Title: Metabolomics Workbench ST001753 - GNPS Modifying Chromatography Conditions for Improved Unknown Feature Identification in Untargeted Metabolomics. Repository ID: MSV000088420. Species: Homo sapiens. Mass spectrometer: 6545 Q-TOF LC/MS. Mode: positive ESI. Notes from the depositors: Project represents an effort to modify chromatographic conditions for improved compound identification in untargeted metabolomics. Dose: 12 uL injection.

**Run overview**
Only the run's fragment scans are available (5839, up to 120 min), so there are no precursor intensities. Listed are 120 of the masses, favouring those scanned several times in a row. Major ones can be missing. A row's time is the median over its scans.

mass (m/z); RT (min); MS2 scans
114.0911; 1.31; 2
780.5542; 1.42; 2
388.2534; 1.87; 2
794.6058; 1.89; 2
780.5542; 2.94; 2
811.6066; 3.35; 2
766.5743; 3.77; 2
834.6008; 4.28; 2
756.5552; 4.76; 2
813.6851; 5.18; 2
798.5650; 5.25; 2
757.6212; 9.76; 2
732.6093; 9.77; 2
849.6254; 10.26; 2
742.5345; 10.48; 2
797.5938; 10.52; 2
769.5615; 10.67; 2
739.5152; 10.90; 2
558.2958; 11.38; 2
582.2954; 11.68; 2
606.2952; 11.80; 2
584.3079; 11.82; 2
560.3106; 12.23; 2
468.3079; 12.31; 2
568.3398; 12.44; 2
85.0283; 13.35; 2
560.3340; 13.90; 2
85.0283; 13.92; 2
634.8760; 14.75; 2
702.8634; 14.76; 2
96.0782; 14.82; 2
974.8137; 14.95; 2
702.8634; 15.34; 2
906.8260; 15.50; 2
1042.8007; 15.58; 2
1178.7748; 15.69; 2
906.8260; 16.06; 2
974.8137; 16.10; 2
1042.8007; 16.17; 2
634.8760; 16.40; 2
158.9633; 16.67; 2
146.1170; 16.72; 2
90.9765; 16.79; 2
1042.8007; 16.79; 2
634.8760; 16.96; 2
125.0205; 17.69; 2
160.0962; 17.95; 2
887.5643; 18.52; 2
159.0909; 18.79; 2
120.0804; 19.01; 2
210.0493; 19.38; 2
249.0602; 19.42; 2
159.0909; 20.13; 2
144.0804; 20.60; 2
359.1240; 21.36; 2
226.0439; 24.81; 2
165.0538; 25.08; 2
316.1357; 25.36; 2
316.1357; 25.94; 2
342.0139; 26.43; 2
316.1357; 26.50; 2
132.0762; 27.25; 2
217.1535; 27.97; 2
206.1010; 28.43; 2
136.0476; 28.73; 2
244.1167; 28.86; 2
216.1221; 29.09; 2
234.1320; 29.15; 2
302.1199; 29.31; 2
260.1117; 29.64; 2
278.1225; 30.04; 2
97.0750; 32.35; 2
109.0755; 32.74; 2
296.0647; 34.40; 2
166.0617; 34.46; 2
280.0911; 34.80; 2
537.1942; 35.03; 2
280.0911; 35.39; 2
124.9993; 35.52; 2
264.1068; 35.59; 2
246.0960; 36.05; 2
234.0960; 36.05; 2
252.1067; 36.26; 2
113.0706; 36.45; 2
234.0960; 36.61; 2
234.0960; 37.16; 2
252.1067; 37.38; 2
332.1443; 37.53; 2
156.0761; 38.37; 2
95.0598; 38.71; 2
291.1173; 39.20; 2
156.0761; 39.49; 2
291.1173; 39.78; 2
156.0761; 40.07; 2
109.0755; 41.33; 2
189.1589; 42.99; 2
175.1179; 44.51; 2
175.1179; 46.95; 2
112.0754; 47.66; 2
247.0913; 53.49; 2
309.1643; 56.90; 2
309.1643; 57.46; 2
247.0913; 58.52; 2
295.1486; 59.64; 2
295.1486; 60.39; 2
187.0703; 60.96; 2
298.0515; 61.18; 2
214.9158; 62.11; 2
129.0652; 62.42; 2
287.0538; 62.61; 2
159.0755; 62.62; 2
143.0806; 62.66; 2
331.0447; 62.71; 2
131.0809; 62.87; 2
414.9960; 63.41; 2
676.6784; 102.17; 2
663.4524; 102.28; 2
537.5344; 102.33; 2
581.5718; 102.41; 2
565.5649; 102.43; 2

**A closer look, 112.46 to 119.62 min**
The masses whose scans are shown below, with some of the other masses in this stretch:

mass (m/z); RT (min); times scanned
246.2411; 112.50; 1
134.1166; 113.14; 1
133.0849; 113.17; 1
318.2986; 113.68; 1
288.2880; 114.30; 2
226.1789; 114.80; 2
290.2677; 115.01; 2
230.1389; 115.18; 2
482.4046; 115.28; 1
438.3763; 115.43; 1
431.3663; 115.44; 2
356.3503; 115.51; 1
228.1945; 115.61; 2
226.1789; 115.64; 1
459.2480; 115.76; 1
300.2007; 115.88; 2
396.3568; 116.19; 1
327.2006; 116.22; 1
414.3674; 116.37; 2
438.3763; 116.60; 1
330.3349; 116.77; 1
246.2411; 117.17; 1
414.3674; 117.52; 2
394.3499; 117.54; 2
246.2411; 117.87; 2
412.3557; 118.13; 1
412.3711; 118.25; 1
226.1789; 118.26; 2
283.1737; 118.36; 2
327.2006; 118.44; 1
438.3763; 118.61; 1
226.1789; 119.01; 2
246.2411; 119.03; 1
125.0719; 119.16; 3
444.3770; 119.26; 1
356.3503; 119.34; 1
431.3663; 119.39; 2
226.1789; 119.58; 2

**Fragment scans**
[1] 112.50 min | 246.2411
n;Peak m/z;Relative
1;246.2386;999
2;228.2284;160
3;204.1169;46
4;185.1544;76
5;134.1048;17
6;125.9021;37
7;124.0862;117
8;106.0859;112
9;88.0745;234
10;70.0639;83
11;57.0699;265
By mass alone: 106.0859 C4H12NO2+, 88.0745 C4H10NO+, 57.0699 C4H9+. No formula scored well. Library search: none.

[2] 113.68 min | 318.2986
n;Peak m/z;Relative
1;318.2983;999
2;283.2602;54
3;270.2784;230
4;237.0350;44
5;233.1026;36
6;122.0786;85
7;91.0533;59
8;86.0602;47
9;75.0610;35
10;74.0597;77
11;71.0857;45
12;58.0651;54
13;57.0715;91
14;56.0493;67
The ion is C18H40NO3+. Confidence 0.94.
Possible structures for C18H36O3 [M+NH4]+ (probability): 2-hydroxyoctadecanoate, CCCCCCCCCCCCCCCCC(O)C(=O)O: 0.13 | none of these: 0.87
Annotated peaks: m/z 318.2983 C18H40NO3+ precursor | m/z 270.2784 C17H36NO+ | m/z 91.0533 C7H7+ | m/z 86.0602 C4H8NO+ | m/z 74.0597 C3H8NO+ | m/z 71.0857 C5H11+ | m/z 58.0651 C3H8N+ | m/z 56.0493 C3H6N+

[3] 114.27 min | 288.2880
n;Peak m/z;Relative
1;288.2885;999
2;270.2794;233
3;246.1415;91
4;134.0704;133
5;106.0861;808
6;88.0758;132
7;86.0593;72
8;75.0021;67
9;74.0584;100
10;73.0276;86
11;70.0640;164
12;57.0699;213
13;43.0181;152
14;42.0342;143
The ion is C17H38NO2+. Confidence 0.92.
Annotated peaks: m/z 288.2885 C17H38NO2+ precursor | m/z 270.2794 C17H36NO+ | m/z 73.0276 C3H5O2+ | m/z 57.0699 C4H9+ | m/z 43.0181 C2H3O+

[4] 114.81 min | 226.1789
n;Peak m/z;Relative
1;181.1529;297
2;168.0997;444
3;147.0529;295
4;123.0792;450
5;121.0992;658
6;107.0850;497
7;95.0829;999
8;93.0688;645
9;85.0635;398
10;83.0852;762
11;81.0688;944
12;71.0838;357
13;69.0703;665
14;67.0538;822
C13H24NO2+; most likely C13H23NO2 as [M+H]+. No structure assigned. Confidence 0.76.
Annotated peaks: m/z 123.0792 C8H11O+ | m/z 107.0850 C8H11+ | m/z 93.0688 C7H9+ | m/z 85.0635 C5H9O+ | m/z 83.0852 C6H11+ | m/z 81.0688 C6H9+ | m/z 69.0703 C5H9+ | m/z 67.0538 C5H7+

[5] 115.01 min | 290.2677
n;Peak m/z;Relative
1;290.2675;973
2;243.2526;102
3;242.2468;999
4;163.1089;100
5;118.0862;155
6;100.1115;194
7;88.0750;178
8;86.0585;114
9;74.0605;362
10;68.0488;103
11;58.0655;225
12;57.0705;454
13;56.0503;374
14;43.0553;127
[M+H]+ of C16H35NO3; a weak lead is N,N-bis(2-hydroxyethyl)dodecan-1-amine oxide, CCCCCCCCCCCC[N+]([O-])(CCO)CCO or something close to it. Confidence 0.51. Likely class: Organonitrogen compounds.
Possible structures for C16H35NO3 [M+H]+ (probability): N,N-bis(2-hydroxyethyl)dodecan-1-amine oxide, CCCCCCCCCCCC[N+]([O-])(CCO)CCO: 0.30 | none of these: 0.70
Annotated peaks: m/z 290.2675 C16H36NO3+ precursor | m/z 242.2468 C15H32NO+ | m/z 118.0862 C5H12NO2+ | m/z 100.1115 C6H14N+ | m/z 88.0750 C4H10NO+ | m/z 74.0605 C3H8NO+ | m/z 68.0488 C4H6N+ | m/z 58.0655 C3H8N+ | m/z 57.0705 C4H9+ | m/z 56.0503 C3H6N+ | m/z 43.0553 C3H7+

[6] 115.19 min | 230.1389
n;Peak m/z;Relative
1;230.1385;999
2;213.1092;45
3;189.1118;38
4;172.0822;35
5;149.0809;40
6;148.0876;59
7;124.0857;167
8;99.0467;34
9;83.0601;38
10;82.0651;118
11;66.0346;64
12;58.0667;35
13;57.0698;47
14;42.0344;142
Best ion formula, uncertain: C12H16N5+. Confidence 0.67.
Annotated peaks: m/z 230.1385 C12H16N5+ precursor | m/z 149.0809 C7H9N4+ | m/z 148.0876 C8H10N3+ | m/z 124.0857 C6H10N3+ | m/z 83.0601 C4H7N2+ | m/z 82.0651 C5H8N+ | m/z 66.0346 C4H4N+ | m/z 57.0698 C4H9+ | m/z 42.0344 C2H4N+

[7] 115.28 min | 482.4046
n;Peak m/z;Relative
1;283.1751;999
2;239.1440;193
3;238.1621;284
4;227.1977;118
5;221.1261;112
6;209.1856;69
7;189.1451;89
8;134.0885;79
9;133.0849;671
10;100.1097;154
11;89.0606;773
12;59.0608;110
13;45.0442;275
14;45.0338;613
C25H56NO7+; most likely C25H52O7 as [M+NH4]+. No structure assigned. Confidence 0.82. Likely class: Organooxygen compounds.
Possible structures for C25H52O7 [M+NH4]+ (probability): CCCCCCCCCCCCCOCCOCCOCCOCCOCCOCCO: 0.12 | CCCCCCCCCCCC(C)OCCOCCOCCOCCOCCOCCO (in silico): 0.07 | none of these: 0.81
Annotated peaks: m/z 283.1751 C12H27O7+ | m/z 45.0338 C2H5O+

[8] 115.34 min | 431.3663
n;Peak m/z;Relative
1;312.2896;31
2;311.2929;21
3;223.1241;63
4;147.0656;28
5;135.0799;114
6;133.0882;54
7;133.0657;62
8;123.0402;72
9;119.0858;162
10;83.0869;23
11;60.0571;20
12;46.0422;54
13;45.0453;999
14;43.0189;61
By mass alone: 119.0858 C9H11+, 43.0189 C2H3O+. No formula scored well. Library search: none.

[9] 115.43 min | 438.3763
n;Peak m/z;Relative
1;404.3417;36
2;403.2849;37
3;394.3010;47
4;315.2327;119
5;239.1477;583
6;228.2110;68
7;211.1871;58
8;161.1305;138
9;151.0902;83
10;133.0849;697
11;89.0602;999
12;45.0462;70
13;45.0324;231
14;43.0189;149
[M+NH4]+ of C23H48O6; a weak lead is 2-[2-[2-[2-(2-tridecoxyethoxy)ethoxy]ethoxy]ethoxy]ethanol, CCCCCCCCCCCCCOCCOCCOCCOCCOCCO or something close to it. Confidence 0.51. Likely class: Organooxygen compounds.
Possible structures for C23H48O6 [M+NH4]+ (probability): 2-[2-[2-[2-(2-tridecoxyethoxy)ethoxy]ethoxy]ethoxy]ethanol, CCCCCCCCCCCCCOCCOCCOCCOCCOCCO: 0.18 | CCCCCCCCCCCC(C)OCCOCCOCCOCCOCCO (in silico): 0.05 | none of these: 0.77
Annotated peaks: m/z 239.1477 C10H23O6+ | m/z 45.0324 C2H5O+ | m/z 43.0189 C2H3O+

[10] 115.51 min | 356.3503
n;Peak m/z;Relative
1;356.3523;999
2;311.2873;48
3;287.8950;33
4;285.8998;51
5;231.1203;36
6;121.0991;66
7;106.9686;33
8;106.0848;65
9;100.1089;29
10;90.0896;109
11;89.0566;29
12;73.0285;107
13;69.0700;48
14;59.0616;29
Best ion formula, uncertain: C22H46NO2+.

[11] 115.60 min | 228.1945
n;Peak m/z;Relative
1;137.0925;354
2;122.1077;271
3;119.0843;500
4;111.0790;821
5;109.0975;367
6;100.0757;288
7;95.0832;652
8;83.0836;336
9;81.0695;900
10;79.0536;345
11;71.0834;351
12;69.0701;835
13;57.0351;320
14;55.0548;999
C13H26NO2+; most likely C13H25NO2 as [M+H]+. No structure assigned. Confidence 0.87.
Possible structures for C13H22O2 [M+NH4]+ (probability): Neryl propionate, CCC(=O)OCC=C(C)CCC=C(C)C: 0.07 | CC(O)CC1OCC2=C1C(C)(C)CCC2: 0.03 | none of these: 0.90
Annotated peaks: m/z 119.0843 C9H11+ | m/z 100.0757 C5H10NO+ | m/z 81.0695 C6H9+ | m/z 79.0536 C6H7+ | m/z 69.0701 C5H9+ | m/z 55.0548 C4H7+

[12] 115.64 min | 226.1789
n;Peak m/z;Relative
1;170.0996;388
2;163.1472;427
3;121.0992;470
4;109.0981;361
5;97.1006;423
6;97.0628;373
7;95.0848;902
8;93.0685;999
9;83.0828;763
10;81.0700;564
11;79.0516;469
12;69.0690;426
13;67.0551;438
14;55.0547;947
The ion is C13H24NO2+. Confidence 0.92.
Annotated peaks: m/z 163.1472 C12H19+ | m/z 97.1006 C7H13+ | m/z 95.0848 C7H11+ | m/z 81.0700 C6H9+ | m/z 69.0690 C5H9+ | m/z 67.0551 C5H7+ | m/z 55.0547 C4H7+

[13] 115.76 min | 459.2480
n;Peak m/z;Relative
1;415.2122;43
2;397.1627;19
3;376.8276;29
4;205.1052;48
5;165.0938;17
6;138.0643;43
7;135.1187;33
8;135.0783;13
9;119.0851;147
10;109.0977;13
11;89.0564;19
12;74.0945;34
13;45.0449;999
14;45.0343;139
By mass alone: 119.0851 C9H11+, 45.0343 C2H5O+. No formula scored well. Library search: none.

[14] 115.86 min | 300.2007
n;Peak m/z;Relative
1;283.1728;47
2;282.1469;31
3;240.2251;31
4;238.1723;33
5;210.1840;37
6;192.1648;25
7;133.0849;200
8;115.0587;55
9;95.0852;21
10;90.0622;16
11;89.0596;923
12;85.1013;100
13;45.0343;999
C12H26O7, seen as [M+NH4]+; assigned to Hexaethylene glycol, OCCOCCOCCOCCOCCOCCO. Confidence 0.90.
Possible structures for C12H26O7 [M+NH4]+ (probability): Hexaethylene glycol, OCCOCCOCCOCCOCCOCCO: 0.90 | none of these: 0.10
Annotated peaks: m/z 283.1728 C12H27O7+ | m/z 133.0849 C6H13O3+ | m/z 89.0596 C4H9O2+ | m/z 85.1013 C6H13+ | m/z 45.0343 C2H5O+

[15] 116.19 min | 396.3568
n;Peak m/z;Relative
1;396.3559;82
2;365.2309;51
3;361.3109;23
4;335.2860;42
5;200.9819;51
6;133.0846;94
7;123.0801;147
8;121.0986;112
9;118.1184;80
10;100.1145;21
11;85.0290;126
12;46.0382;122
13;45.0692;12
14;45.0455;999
By mass alone: 85.0290 C4H5O2+. Formula candidates: C23H46N3O2+ 0.32. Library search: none.

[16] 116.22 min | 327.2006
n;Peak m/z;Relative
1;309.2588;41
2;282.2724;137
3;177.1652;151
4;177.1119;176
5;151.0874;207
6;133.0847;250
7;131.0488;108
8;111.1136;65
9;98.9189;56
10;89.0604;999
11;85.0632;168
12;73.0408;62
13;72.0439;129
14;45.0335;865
[M+H]+ of C14H30O8, probably heptaethylene glycol, OCCOCCOCCOCCOCCOCCOCCO. Confidence 0.82. Likely class: Organooxygen compounds. A better scan would help confirm this.
Possible structures for C14H30O8 [M+H]+ (probability): heptaethylene glycol, OCCOCCOCCOCCOCCOCCOCCO: 0.82 | none of these: 0.18
Annotated peaks: m/z 177.1119 C8H17O4+ | m/z 133.0847 C6H13O3+ | m/z 131.0488 C9H7O+ | m/z 89.0604 C4H9O2+ | m/z 45.0335 C2H5O+

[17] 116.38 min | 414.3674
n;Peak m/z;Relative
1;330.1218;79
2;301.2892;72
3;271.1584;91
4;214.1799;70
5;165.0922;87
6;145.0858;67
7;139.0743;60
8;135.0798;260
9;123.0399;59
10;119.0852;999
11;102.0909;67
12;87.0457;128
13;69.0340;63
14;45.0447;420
By mass alone: 119.0852 C9H11+, 69.0340 C4H5O+. Formula candidates: C23H48N3O3+ 0.19. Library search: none.

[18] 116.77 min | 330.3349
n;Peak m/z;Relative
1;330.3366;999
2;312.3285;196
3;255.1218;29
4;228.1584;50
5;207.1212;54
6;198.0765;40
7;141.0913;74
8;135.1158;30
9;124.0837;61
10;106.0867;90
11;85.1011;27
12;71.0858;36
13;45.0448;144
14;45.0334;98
The ion is C20H44NO2+.

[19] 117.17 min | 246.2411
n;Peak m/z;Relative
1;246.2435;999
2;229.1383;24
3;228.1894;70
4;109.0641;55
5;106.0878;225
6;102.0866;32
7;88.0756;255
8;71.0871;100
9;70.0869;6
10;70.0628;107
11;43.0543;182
Best ion formula, uncertain: C14H32NO2+. A better scan would help confirm this.

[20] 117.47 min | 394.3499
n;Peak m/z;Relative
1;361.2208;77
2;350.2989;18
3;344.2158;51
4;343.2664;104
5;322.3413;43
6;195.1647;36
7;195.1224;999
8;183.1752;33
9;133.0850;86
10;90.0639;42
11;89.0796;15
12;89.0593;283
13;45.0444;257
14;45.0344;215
C21H48NO5+; most likely C21H44O5 as [M+NH4]+. No structure assigned. Confidence 0.86. Likely class: Organooxygen compounds. A better scan would help confirm this.
Possible structures for C21H44O5 [M+NH4]+ (probability): 2-[2-[2-(2-tridecoxyethoxy)ethoxy]ethoxy]ethanol, CCCCCCCCCCCCCOCCOCCOCCOCCO: 0.10 | 2-[2-[2-(2-tridecan-7-yloxyethoxy)ethoxy]ethoxy]ethanol, CCCCCCC(CCCCCC)OCCOCCOCCOCCO: 0.05 | CCCCCCCCCCCC(C)OCCOCCOCCOCCO (in silico): 0.04 | none of these: 0.81
Annotated peaks: m/z 195.1224 C8H19O5+ | m/z 45.0344 C2H5O+

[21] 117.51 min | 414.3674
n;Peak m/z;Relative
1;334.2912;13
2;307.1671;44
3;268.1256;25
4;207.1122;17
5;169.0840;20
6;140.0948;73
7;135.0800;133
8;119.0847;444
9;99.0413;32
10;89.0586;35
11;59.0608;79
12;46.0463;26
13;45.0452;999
Formula candidates: C23H48N3O3+ 0.58. Top candidate: [M+H]+ of C23H47N3O3. If C23H48N3O3+: fragment formulas: 135.0800 C9H11O+, 119.0847 C9H11+, 59.0608 C2H7N2+. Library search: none.

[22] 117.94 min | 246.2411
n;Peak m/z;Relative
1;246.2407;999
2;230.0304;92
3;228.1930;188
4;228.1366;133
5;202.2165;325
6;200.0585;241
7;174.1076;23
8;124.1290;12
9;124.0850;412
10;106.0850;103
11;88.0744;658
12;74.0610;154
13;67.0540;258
Best ion formula, uncertain: C14H32NO2+. Confidence 0.76.
Annotated peaks: m/z 246.2407 C14H32NO2+ precursor | m/z 202.2165 C12H28NO+ | m/z 106.0850 C4H12NO2+ | m/z 88.0744 C4H10NO+ | m/z 74.0610 C3H8NO+ | m/z 67.0540 C5H7+

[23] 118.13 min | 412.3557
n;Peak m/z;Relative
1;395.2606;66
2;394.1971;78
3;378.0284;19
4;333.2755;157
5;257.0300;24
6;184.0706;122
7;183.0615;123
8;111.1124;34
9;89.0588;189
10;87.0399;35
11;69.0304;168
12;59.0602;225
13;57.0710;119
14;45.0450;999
By mass alone: 89.0588 C4H9O2+, 59.0602 C2H7N2+, 57.0710 C4H9+. No formula scored well. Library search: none.

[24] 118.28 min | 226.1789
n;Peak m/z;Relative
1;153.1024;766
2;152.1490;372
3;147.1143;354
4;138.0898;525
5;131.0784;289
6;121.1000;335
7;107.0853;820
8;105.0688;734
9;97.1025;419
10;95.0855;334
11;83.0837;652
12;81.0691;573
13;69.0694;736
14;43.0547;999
Best ion formula, uncertain: C13H24NO2+. Confidence 0.60.
Annotated peaks: m/z 121.1000 C9H13+ | m/z 107.0853 C8H11+ | m/z 105.0688 C8H9+ | m/z 95.0855 C7H11+ | m/z 81.0691 C6H9+ | m/z 69.0694 C5H9+ | m/z 43.0547 C3H7+

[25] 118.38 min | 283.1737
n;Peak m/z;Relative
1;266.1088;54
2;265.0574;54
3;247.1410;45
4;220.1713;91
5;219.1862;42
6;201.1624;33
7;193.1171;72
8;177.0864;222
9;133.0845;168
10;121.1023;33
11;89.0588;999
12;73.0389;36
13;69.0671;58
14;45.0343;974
Best ion formula, uncertain: C12H27O7+. This ion alone may not settle the call. Confidence 0.74.
Annotated peaks: m/z 133.0845 C6H13O3+ | m/z 89.0588 C4H9O2+ | m/z 45.0343 C2H5O+

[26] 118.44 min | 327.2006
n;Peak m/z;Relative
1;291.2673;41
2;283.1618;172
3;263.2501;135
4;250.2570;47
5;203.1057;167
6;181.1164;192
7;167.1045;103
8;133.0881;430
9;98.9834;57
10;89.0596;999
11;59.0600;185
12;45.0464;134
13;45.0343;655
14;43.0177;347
[M+H]+ of C14H30O8, probably heptaethylene glycol, OCCOCCOCCOCCOCCOCCOCCO. Confidence 0.87. Likely class: Organooxygen compounds. A better scan would help confirm this.
Possible structures for C14H30O8 [M+H]+ (probability): heptaethylene glycol, OCCOCCOCCOCCOCCOCCOCCO: 0.87 | none of these: 0.13
Annotated peaks: m/z 89.0596 C4H9O2+ | m/z 45.0343 C2H5O+ | m/z 43.0177 C2H3O+

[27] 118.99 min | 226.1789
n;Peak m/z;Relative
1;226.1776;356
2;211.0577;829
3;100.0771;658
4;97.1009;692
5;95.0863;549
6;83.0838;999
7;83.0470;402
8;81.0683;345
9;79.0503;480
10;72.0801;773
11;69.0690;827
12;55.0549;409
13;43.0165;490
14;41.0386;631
The ion is C13H24NO2+. A better scan would help confirm this.

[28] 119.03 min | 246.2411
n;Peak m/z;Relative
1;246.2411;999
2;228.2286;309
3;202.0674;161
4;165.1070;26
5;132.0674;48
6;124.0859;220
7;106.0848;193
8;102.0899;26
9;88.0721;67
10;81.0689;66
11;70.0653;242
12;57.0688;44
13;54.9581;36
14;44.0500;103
The ion is C14H32NO2+. A better scan would help confirm this.

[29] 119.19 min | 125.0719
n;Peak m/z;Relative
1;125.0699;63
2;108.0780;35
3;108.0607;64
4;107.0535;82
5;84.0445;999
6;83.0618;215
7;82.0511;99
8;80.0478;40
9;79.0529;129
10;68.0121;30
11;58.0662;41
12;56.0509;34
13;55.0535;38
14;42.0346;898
Precursor loses C2H2O to 83.0618. By mass alone: 84.0445 C4H6NO+, 42.0346 C2H4N+. No formula scored well. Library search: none.

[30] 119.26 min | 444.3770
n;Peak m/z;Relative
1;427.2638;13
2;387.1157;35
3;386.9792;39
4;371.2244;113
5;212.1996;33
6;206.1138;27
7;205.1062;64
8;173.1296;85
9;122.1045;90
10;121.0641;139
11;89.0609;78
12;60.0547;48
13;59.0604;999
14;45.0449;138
By mass alone: 59.0604 C2H7N2+. Formula candidates: C24H50N3O4+ 0.24. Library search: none.

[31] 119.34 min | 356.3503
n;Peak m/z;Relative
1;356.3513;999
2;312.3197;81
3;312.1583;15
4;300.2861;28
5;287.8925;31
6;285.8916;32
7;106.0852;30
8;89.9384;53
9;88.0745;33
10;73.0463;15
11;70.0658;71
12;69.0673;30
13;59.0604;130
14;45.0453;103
Best ion formula, uncertain: C22H46NO2+. A better scan would help confirm this.

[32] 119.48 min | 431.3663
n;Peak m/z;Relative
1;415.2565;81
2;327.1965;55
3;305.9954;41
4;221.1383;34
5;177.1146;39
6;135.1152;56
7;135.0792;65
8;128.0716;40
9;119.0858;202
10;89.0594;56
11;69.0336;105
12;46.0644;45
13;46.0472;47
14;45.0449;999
By mass alone: 119.0858 C9H11+, 89.0594 C4H9O2+. No formula scored well. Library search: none.

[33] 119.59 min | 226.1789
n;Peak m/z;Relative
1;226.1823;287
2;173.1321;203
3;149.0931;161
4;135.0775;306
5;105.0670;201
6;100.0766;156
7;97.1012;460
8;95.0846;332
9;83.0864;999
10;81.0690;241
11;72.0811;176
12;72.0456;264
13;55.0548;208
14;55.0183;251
C13H24NO2+; most likely C13H23NO2 as [M+H]+. No structure assigned. Confidence 0.79.
Annotated peaks: m/z 226.1823 C13H24NO2+ precursor | m/z 173.1321 C13H17+ | m/z 100.0766 C5H10NO+ | m/z 97.1012 C7H13+ | m/z 95.0846 C7H11+ | m/z 83.0864 C6H11+ | m/z 81.0690 C6H9+ | m/z 72.0811 C4H10N+ | m/z 55.0548 C4H7+ | m/z 55.0183 C3H3O+

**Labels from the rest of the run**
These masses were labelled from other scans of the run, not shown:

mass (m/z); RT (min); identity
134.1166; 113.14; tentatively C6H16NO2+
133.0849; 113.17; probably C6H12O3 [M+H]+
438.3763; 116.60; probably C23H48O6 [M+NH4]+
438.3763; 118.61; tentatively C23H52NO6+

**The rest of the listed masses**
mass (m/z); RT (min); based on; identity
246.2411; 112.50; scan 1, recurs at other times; unlabelled (perhaps background, or a peak's tail)
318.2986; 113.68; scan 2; C18H40NO3+
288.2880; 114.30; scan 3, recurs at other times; C17H38NO2+ (perhaps background, or a peak's tail)
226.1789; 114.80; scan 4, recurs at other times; probably C13H23NO2 [M+H]+ (perhaps background, or a peak's tail)
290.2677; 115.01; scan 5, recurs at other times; tentatively N,N-bis(2-hydroxyethyl)dodecan-1-amine oxide or an isomer, C16H35NO3 [M+H]+, usually a lab contaminant (perhaps background, or a peak's tail)
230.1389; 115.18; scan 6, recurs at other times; tentatively C12H16N5+ (perhaps background, or a peak's tail)
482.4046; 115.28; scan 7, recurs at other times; probably C25H52O7 [M+NH4]+ (perhaps background, or a peak's tail)
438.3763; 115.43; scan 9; tentatively 2-[2-[2-[2-(2-tridecoxyethoxy)ethoxy]ethoxy]ethoxy]ethanol or an isomer, C23H48O6 [M+NH4]+, usually a lab contaminant
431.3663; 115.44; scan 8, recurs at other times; unlabelled (perhaps background, or a peak's tail)
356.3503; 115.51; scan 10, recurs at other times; tentatively C22H46NO2+ (perhaps background, or a peak's tail)
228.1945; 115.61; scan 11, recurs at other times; probably C13H25NO2 [M+H]+ (perhaps background, or a peak's tail)
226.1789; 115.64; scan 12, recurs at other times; C13H24NO2+ (perhaps background, or a peak's tail)
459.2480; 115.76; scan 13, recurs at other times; unlabelled (perhaps background, or a peak's tail)
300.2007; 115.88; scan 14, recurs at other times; Hexaethylene glycol, C12H26O7 [M+NH4]+, usually a lab contaminant (perhaps background, or a peak's tail)
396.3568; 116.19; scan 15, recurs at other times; unlabelled (perhaps background, or a peak's tail)
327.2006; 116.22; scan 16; likely heptaethylene glycol, C14H30O8 [M+H]+, usually a lab contaminant
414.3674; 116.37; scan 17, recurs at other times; unlabelled (perhaps background, or a peak's tail)
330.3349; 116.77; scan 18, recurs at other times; probably C20H44NO2+ (perhaps background, or a peak's tail)
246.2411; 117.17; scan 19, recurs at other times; tentatively C14H32NO2+ (perhaps background, or a peak's tail)
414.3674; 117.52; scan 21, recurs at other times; unlabelled (perhaps background, or a peak's tail)
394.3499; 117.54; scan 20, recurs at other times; probably C21H44O5 [M+NH4]+ (perhaps background, or a peak's tail)
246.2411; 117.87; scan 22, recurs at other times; tentatively C14H32NO2+ (perhaps background, or a peak's tail)
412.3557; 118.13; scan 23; unlabelled
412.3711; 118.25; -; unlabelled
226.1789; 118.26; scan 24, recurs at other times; tentatively C13H24NO2+ (perhaps background, or a peak's tail)
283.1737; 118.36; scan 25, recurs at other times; tentatively C12H27O7+ (perhaps background, or a peak's tail)
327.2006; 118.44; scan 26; likely heptaethylene glycol, C14H30O8 [M+H]+, usually a lab contaminant
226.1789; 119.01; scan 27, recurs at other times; probably C13H24NO2+ (perhaps background, or a peak's tail)
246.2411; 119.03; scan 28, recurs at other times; probably C14H32NO2+ (perhaps background, or a peak's tail)
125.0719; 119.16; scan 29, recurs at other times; unlabelled (perhaps background, or a peak's tail)
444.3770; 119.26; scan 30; unlabelled
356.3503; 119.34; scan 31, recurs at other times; tentatively C22H46NO2+ (perhaps background, or a peak's tail)
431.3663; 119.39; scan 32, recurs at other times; unlabelled (perhaps background, or a peak's tail)
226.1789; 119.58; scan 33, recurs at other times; probably C13H23NO2 [M+H]+ (perhaps background, or a peak's tail)